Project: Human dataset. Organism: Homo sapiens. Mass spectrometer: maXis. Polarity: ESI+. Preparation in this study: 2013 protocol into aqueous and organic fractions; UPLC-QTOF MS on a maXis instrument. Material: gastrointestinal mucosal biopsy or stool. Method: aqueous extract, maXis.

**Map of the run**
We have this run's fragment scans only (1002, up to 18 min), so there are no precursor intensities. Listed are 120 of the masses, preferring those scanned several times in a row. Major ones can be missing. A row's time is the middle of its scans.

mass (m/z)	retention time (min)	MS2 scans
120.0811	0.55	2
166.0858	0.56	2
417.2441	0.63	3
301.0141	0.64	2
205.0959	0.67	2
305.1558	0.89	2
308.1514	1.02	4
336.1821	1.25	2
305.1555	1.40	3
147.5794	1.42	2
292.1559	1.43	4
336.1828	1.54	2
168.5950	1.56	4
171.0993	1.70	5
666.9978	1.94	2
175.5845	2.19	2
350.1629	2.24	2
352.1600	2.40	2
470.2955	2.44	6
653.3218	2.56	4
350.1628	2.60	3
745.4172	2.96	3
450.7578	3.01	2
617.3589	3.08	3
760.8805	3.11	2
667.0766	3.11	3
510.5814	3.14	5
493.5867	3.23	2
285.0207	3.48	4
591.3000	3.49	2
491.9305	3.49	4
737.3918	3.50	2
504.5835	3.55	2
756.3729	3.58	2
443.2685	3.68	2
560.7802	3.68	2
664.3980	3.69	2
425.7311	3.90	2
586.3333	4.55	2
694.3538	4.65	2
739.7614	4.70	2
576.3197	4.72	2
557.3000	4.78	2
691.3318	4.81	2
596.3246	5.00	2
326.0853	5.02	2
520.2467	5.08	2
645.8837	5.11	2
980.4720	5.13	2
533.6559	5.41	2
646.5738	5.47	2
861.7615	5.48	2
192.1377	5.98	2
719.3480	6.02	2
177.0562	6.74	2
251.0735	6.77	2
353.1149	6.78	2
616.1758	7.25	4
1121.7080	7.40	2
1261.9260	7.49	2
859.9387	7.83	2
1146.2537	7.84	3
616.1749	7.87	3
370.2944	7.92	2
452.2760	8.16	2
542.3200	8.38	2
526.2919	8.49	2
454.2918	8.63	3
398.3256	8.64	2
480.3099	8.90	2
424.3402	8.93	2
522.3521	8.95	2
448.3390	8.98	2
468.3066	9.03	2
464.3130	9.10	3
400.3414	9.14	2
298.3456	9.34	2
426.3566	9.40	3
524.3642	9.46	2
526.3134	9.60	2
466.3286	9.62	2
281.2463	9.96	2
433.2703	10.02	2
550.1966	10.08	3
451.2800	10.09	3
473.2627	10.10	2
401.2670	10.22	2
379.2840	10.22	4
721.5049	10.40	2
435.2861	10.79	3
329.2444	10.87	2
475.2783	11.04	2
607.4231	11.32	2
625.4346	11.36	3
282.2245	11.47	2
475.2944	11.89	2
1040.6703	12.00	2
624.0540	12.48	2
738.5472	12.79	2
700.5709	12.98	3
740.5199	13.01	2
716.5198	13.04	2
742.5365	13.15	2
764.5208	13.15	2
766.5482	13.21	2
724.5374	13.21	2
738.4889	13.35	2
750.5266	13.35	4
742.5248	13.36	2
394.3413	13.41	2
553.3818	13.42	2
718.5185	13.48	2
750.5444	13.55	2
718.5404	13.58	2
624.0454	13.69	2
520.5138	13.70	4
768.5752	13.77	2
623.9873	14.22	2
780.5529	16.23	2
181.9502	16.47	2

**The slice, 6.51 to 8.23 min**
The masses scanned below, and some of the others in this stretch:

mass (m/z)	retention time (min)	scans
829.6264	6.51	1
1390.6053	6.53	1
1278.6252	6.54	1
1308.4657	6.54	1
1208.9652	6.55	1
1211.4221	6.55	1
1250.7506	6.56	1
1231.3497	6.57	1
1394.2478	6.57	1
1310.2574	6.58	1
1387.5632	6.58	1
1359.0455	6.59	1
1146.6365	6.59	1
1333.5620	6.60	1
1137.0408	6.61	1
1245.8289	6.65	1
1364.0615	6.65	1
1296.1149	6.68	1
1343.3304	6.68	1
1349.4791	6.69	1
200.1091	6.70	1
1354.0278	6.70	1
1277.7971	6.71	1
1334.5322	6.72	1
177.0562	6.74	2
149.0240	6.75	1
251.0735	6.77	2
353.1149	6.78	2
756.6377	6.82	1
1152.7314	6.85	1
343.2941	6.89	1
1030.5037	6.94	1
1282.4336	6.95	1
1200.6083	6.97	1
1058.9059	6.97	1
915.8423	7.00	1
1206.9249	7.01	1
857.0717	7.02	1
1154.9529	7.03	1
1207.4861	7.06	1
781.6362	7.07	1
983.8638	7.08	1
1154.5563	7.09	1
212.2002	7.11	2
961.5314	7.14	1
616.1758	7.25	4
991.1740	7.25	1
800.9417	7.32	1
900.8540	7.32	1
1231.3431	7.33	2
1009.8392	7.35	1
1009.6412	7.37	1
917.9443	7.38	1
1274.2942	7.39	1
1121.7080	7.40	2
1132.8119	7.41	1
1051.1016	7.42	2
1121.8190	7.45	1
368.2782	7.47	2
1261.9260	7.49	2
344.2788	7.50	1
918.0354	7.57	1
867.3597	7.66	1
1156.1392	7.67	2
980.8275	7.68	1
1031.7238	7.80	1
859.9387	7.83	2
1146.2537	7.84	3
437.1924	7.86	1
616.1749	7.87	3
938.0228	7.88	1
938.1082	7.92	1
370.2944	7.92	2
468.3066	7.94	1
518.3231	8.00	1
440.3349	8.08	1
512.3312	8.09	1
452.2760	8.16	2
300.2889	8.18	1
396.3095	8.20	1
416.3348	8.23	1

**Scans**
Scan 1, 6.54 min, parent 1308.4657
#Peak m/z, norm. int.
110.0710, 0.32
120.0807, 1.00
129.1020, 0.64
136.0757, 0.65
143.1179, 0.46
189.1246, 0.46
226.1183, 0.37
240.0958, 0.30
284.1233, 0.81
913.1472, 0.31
Unknown.

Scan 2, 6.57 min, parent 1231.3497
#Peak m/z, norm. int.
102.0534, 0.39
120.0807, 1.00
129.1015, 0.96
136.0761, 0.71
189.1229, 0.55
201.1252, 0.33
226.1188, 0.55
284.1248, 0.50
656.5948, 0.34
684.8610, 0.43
Low-mass fragments fit 102.0534 C4H8NO2+.

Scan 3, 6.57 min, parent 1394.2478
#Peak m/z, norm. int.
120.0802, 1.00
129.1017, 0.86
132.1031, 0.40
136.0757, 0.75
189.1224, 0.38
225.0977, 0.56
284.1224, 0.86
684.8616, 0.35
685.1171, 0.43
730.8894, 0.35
Low-mass fragments fit 132.1031 C6H14NO2+.

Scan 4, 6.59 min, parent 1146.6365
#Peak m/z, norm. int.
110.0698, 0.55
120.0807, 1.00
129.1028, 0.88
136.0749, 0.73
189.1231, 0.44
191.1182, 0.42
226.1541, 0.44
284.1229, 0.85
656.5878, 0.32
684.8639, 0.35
Unknown.

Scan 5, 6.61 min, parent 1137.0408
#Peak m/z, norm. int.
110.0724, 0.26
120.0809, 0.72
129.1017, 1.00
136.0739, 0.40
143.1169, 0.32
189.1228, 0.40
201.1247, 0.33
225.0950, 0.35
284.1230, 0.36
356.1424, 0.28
Unassigned.

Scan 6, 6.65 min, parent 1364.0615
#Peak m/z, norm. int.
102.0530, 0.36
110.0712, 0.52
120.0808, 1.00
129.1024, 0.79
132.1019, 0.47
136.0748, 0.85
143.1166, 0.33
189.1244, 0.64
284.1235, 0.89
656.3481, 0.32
Low-mass fragments fit 102.0530 C4H8NO2+.

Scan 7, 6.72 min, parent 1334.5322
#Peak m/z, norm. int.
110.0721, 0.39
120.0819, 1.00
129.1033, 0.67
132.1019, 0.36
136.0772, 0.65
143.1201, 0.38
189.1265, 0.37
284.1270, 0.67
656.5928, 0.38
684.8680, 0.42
Not annotated.

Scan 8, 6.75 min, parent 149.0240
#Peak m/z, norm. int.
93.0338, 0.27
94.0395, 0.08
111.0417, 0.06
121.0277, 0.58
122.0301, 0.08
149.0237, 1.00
The ion is C8H5O3+. Confidence 1.00.
Annotated peaks: 93.0338 C6H5O+ (C2O2 lost) | 121.0277 C7H5O2+ (CO lost) | 149.0237 C8H5O3+ precursor

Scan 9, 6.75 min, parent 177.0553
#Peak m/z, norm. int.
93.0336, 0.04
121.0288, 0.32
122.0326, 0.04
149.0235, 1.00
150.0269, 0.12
The ion is C10H9O3+. Confidence 1.00.
Possible structures for C10H10O4 [M+H-H2O]+ (probability): Monoethyl phthalate, CCOC(=O)c1ccccc1C(=O)O 0.22 | other 0.78
Annotated peaks: 121.0288 C7H5O2+ (C3H4O lost) | 149.0235 C8H5O3+ (C2H4 lost)

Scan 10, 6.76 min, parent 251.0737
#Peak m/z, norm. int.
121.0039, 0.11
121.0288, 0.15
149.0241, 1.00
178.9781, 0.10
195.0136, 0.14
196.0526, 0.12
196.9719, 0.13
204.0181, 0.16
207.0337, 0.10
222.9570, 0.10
Ranked ion formulas (unconfirmed): C13H15O3S+ 0.09.

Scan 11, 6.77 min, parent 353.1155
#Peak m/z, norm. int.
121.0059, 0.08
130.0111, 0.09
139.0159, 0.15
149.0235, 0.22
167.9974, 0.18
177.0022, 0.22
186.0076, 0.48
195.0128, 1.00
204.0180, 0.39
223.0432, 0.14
Ranked ion formulas (unconfirmed): C11H21N4O7S+ 0.36.

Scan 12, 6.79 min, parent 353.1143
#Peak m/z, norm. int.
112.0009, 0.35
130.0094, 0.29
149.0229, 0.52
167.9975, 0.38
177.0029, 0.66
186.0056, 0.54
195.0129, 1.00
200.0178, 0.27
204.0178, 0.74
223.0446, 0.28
Low-mass fragments fit 112.0009 C4H2NO3+.

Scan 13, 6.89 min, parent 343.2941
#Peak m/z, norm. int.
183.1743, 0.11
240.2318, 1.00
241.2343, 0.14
The ion is C19H39N2O3+. Confidence 1.00. Class: Carboxylic acids and derivatives.
Annotated peaks: 183.1743 C12H23O+ | 240.2318 C15H30NO+

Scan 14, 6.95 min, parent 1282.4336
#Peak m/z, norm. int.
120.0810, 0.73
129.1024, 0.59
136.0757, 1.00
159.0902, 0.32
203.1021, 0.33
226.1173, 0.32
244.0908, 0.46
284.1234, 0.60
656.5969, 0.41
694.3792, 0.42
No annotation.

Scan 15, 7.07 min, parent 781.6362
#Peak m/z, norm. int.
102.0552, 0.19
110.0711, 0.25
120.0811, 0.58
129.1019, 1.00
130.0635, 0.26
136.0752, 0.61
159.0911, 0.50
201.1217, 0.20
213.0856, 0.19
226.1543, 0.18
Low-mass fragments fit 102.0552 C4H8NO2+.

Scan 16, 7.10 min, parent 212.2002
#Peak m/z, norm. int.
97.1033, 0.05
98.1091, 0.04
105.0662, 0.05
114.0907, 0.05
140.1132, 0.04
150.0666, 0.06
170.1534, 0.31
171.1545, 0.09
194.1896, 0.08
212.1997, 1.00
C13H26NO+; most likely C13H25NO as [M+H]+. No structure assigned.

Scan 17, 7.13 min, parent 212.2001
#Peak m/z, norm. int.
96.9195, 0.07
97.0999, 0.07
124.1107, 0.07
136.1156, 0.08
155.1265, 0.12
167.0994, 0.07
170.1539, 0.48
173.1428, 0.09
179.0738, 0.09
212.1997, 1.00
Ion formula probably C13H26NO+.

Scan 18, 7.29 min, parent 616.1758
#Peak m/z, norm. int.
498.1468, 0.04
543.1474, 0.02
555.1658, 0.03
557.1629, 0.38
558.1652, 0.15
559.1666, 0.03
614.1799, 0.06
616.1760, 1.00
Ranked ion formulas (unconfirmed): C28H30N3O13+ 0.20.

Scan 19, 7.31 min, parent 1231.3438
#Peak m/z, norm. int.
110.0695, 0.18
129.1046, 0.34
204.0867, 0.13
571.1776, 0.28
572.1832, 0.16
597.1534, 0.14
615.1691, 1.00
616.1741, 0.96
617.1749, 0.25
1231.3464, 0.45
The ion at 616.1741 would be the monomer if this is a proton-bound dimer.

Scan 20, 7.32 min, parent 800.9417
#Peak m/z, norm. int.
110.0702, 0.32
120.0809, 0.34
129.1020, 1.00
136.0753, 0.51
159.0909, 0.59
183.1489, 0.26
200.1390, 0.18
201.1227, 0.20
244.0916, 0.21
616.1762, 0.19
Unassigned.

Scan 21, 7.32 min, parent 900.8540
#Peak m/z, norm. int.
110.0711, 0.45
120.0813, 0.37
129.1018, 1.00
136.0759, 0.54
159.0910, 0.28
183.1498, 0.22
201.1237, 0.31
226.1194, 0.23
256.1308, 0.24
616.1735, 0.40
Unassigned.

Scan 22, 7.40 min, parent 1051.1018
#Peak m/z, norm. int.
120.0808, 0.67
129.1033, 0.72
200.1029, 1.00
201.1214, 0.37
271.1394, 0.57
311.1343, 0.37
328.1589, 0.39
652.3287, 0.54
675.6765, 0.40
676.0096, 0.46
No confident match or formula.

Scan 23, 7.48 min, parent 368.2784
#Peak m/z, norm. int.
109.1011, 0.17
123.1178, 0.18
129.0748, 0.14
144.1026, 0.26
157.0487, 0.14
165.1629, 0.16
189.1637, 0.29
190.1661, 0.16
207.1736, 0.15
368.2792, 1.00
Ion formula probably C21H38NO4+.

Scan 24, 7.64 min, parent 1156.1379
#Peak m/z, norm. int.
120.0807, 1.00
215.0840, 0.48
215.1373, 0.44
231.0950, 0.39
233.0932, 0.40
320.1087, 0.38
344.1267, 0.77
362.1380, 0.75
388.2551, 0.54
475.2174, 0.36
Unassigned.

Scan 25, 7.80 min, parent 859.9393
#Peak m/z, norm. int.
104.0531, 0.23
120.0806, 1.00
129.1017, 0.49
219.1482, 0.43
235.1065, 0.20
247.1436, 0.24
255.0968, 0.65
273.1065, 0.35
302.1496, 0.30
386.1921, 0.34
Unassigned.

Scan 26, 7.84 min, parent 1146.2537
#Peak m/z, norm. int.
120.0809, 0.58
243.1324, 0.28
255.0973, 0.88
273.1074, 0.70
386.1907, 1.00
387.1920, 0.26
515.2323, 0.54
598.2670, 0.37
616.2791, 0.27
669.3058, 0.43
No confident match or formula.

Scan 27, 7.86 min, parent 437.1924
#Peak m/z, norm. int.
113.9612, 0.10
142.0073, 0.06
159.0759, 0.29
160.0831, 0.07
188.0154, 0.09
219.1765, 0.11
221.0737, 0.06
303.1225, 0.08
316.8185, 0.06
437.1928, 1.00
Ion formula probably C24H30NaO6+. A better scan would help confirm this.

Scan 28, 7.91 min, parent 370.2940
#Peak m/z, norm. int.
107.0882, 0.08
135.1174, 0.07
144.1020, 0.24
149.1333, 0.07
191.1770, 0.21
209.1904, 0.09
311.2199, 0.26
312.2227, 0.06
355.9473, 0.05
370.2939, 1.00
The ion is C21H40NO4+. Confidence 0.95.
Annotated peaks: 135.1174 C10H15+ | 144.1020 C7H14NO2+ | 149.1333 C11H17+ | 191.1770 C14H23+ | 209.1904 C14H25O+ | 311.2199 C18H31O4+ (C3H9N lost) | 370.2939 C21H40NO4+ precursor

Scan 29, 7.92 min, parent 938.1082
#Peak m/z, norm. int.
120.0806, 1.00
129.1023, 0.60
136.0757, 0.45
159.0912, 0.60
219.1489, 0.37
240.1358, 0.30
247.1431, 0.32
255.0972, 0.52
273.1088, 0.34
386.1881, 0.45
No annotation.

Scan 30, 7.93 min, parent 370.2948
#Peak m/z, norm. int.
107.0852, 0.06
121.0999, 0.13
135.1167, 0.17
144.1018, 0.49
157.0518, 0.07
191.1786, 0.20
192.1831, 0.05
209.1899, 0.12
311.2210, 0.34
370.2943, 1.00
The ion is C21H40NO4+. Confidence 0.99. Class: Fatty Acyls.
Annotated peaks: 107.0852 C8H11+ | 121.0999 C9H13+ | 135.1167 C10H15+ | 144.1018 C7H14NO2+ | 191.1786 C14H23+ | 209.1899 C14H25O+ | 311.2210 C18H31O4+ (C3H9N lost) | 370.2943 C21H40NO4+ precursor

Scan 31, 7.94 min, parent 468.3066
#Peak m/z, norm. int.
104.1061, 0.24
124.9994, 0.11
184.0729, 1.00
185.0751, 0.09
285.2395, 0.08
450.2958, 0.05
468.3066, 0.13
lysophosphatidylcholine; LPC 14:0; C22H46NO7P; [M+H]+. The spectrum gives chain length, not branching or attachment site.
Annotated peaks: 104.1061 C5H14NO+ | 124.9994 C2H6O4P+ | 184.0729 C5H15NO4P+ | 285.2395 C17H33O3+ | 450.2958 C22H45NO6P+ (H2O lost) | 468.3066 C22H47NO7P+ precursor

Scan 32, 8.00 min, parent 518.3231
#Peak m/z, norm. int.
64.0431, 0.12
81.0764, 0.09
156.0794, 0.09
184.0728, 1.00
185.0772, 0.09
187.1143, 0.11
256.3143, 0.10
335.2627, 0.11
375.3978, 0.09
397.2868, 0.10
Ion formula probably C26H49NO7P+. Confidence 0.54.
Annotated peaks: 184.0728 C5H15NO4P+ | 397.2868 C23H42O3P+

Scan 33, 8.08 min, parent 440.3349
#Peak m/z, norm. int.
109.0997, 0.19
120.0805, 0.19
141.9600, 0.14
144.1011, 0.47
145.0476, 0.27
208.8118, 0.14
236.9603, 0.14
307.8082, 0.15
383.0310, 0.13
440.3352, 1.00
Ion formula probably C25H46NO5+. Much of the strong signal is not assigned to this ion.

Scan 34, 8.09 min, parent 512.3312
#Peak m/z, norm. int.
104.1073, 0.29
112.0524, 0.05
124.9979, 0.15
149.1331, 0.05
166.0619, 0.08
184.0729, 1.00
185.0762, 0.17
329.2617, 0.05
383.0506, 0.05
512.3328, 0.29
Ion formula probably C24H51NO8P+. Confidence 0.52.
Annotated peaks: 104.1073 C5H14NO+ | 124.9979 C2H6O4P+ | 149.1331 C11H17+ | 166.0619 C5H13NO3P+ | 184.0729 C5H15NO4P+ | 512.3328 C24H51NO8P+ precursor

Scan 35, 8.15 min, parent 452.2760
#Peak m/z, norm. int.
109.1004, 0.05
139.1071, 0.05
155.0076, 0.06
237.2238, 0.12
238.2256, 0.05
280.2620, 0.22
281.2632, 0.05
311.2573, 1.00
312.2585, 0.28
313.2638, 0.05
[M+H]+ of LPE 16:1, C21H42NO7P (rule-based lipid annotation).
Annotated peaks: 109.1004 C8H13+ | 280.2620 C18H34NO+ | 311.2573 C19H35O3+

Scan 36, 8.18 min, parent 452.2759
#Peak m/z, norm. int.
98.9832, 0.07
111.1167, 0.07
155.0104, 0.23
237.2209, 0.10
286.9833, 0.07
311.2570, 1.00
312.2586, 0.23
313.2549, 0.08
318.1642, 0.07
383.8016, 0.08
lysophosphatidylethanolamine; LPE 16:1; C21H42NO7P; [M+H]+. Double-bond position and branching are not determined.
Annotated peaks: 98.9832 H4O4P+ | 111.1167 C8H15+ | 155.0104 C3H8O5P+ | 237.2209 C16H29O+ | 311.2570 C19H35O3+ | 318.1642 C11H29NO7P+

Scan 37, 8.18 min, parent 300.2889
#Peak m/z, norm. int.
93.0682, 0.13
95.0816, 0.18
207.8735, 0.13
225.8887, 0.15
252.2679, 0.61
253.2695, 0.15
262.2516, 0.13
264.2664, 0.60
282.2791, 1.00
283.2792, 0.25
A weak lead: SPB 18:1;O2, C18H37NO2, [M+H]+. Confidence 0.58.
Annotated peaks: 93.0682 C7H9+ | 252.2679 C17H34N+ (CH4O2 lost) | 264.2664 C18H34N+ (2 H2O lost) | 282.2791 C18H36NO+ (H2O lost)

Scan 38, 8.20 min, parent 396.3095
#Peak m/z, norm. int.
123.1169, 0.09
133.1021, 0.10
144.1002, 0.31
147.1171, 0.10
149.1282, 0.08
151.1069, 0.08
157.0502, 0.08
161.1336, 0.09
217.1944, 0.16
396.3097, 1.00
Ion formula probably C23H42NO4+.

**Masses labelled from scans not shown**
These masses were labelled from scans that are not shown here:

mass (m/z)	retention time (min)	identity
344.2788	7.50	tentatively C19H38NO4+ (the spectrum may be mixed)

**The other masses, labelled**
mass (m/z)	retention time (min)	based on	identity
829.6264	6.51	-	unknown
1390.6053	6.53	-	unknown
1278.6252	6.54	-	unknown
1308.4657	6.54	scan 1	unknown
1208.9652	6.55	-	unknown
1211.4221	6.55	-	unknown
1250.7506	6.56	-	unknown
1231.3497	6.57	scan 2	unknown
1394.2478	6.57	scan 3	unknown
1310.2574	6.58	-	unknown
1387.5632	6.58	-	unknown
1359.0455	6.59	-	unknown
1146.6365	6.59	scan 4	unknown
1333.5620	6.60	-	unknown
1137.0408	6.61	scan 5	unknown
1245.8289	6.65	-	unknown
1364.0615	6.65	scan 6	unknown
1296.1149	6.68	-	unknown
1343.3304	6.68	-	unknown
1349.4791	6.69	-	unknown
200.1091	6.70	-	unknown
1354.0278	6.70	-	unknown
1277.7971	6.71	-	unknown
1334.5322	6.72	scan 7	unknown
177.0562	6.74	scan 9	C10H9O3+
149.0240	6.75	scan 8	C8H5O3+
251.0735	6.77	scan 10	unknown
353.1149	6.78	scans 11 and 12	unknown
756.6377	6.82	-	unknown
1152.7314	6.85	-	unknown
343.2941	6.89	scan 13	C19H39N2O3+
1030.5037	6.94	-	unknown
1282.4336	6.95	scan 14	unknown
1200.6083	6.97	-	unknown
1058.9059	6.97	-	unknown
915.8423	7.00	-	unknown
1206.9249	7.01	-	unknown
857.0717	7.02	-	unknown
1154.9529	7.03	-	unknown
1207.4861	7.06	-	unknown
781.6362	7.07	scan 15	unknown
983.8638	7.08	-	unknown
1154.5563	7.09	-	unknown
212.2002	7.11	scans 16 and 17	probably C13H25NO [M+H]+
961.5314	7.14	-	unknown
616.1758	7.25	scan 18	unknown
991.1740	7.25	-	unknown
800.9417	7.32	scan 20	unknown
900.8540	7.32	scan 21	unknown
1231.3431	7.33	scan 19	unknown
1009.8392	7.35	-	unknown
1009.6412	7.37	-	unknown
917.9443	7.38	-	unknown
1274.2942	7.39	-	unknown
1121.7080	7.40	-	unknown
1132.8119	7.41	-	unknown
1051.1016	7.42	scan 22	unknown
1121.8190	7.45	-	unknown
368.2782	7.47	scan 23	tentatively C21H38NO4+
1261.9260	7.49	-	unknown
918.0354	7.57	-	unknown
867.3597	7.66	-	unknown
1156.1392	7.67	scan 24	unknown
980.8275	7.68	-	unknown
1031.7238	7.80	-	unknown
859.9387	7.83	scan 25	unknown
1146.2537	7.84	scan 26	unknown
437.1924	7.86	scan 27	tentatively C24H30NaO6+
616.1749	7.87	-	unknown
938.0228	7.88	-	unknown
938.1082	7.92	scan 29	unknown
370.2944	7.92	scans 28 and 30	C21H40NO4+
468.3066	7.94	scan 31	LPC 14:0, C22H46NO7P [M+H]+
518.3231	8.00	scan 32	tentatively C26H49NO7P+
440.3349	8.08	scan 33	tentatively C25H46NO5+ (the spectrum may be mixed)
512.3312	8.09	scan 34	tentatively C24H51NO8P+
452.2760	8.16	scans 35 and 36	LPE 16:1, C21H42NO7P [M+H]+
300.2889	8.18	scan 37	tentatively SPB 18:1;O2, C18H37NO2 [M+H]+
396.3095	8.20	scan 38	tentatively C23H42NO4+
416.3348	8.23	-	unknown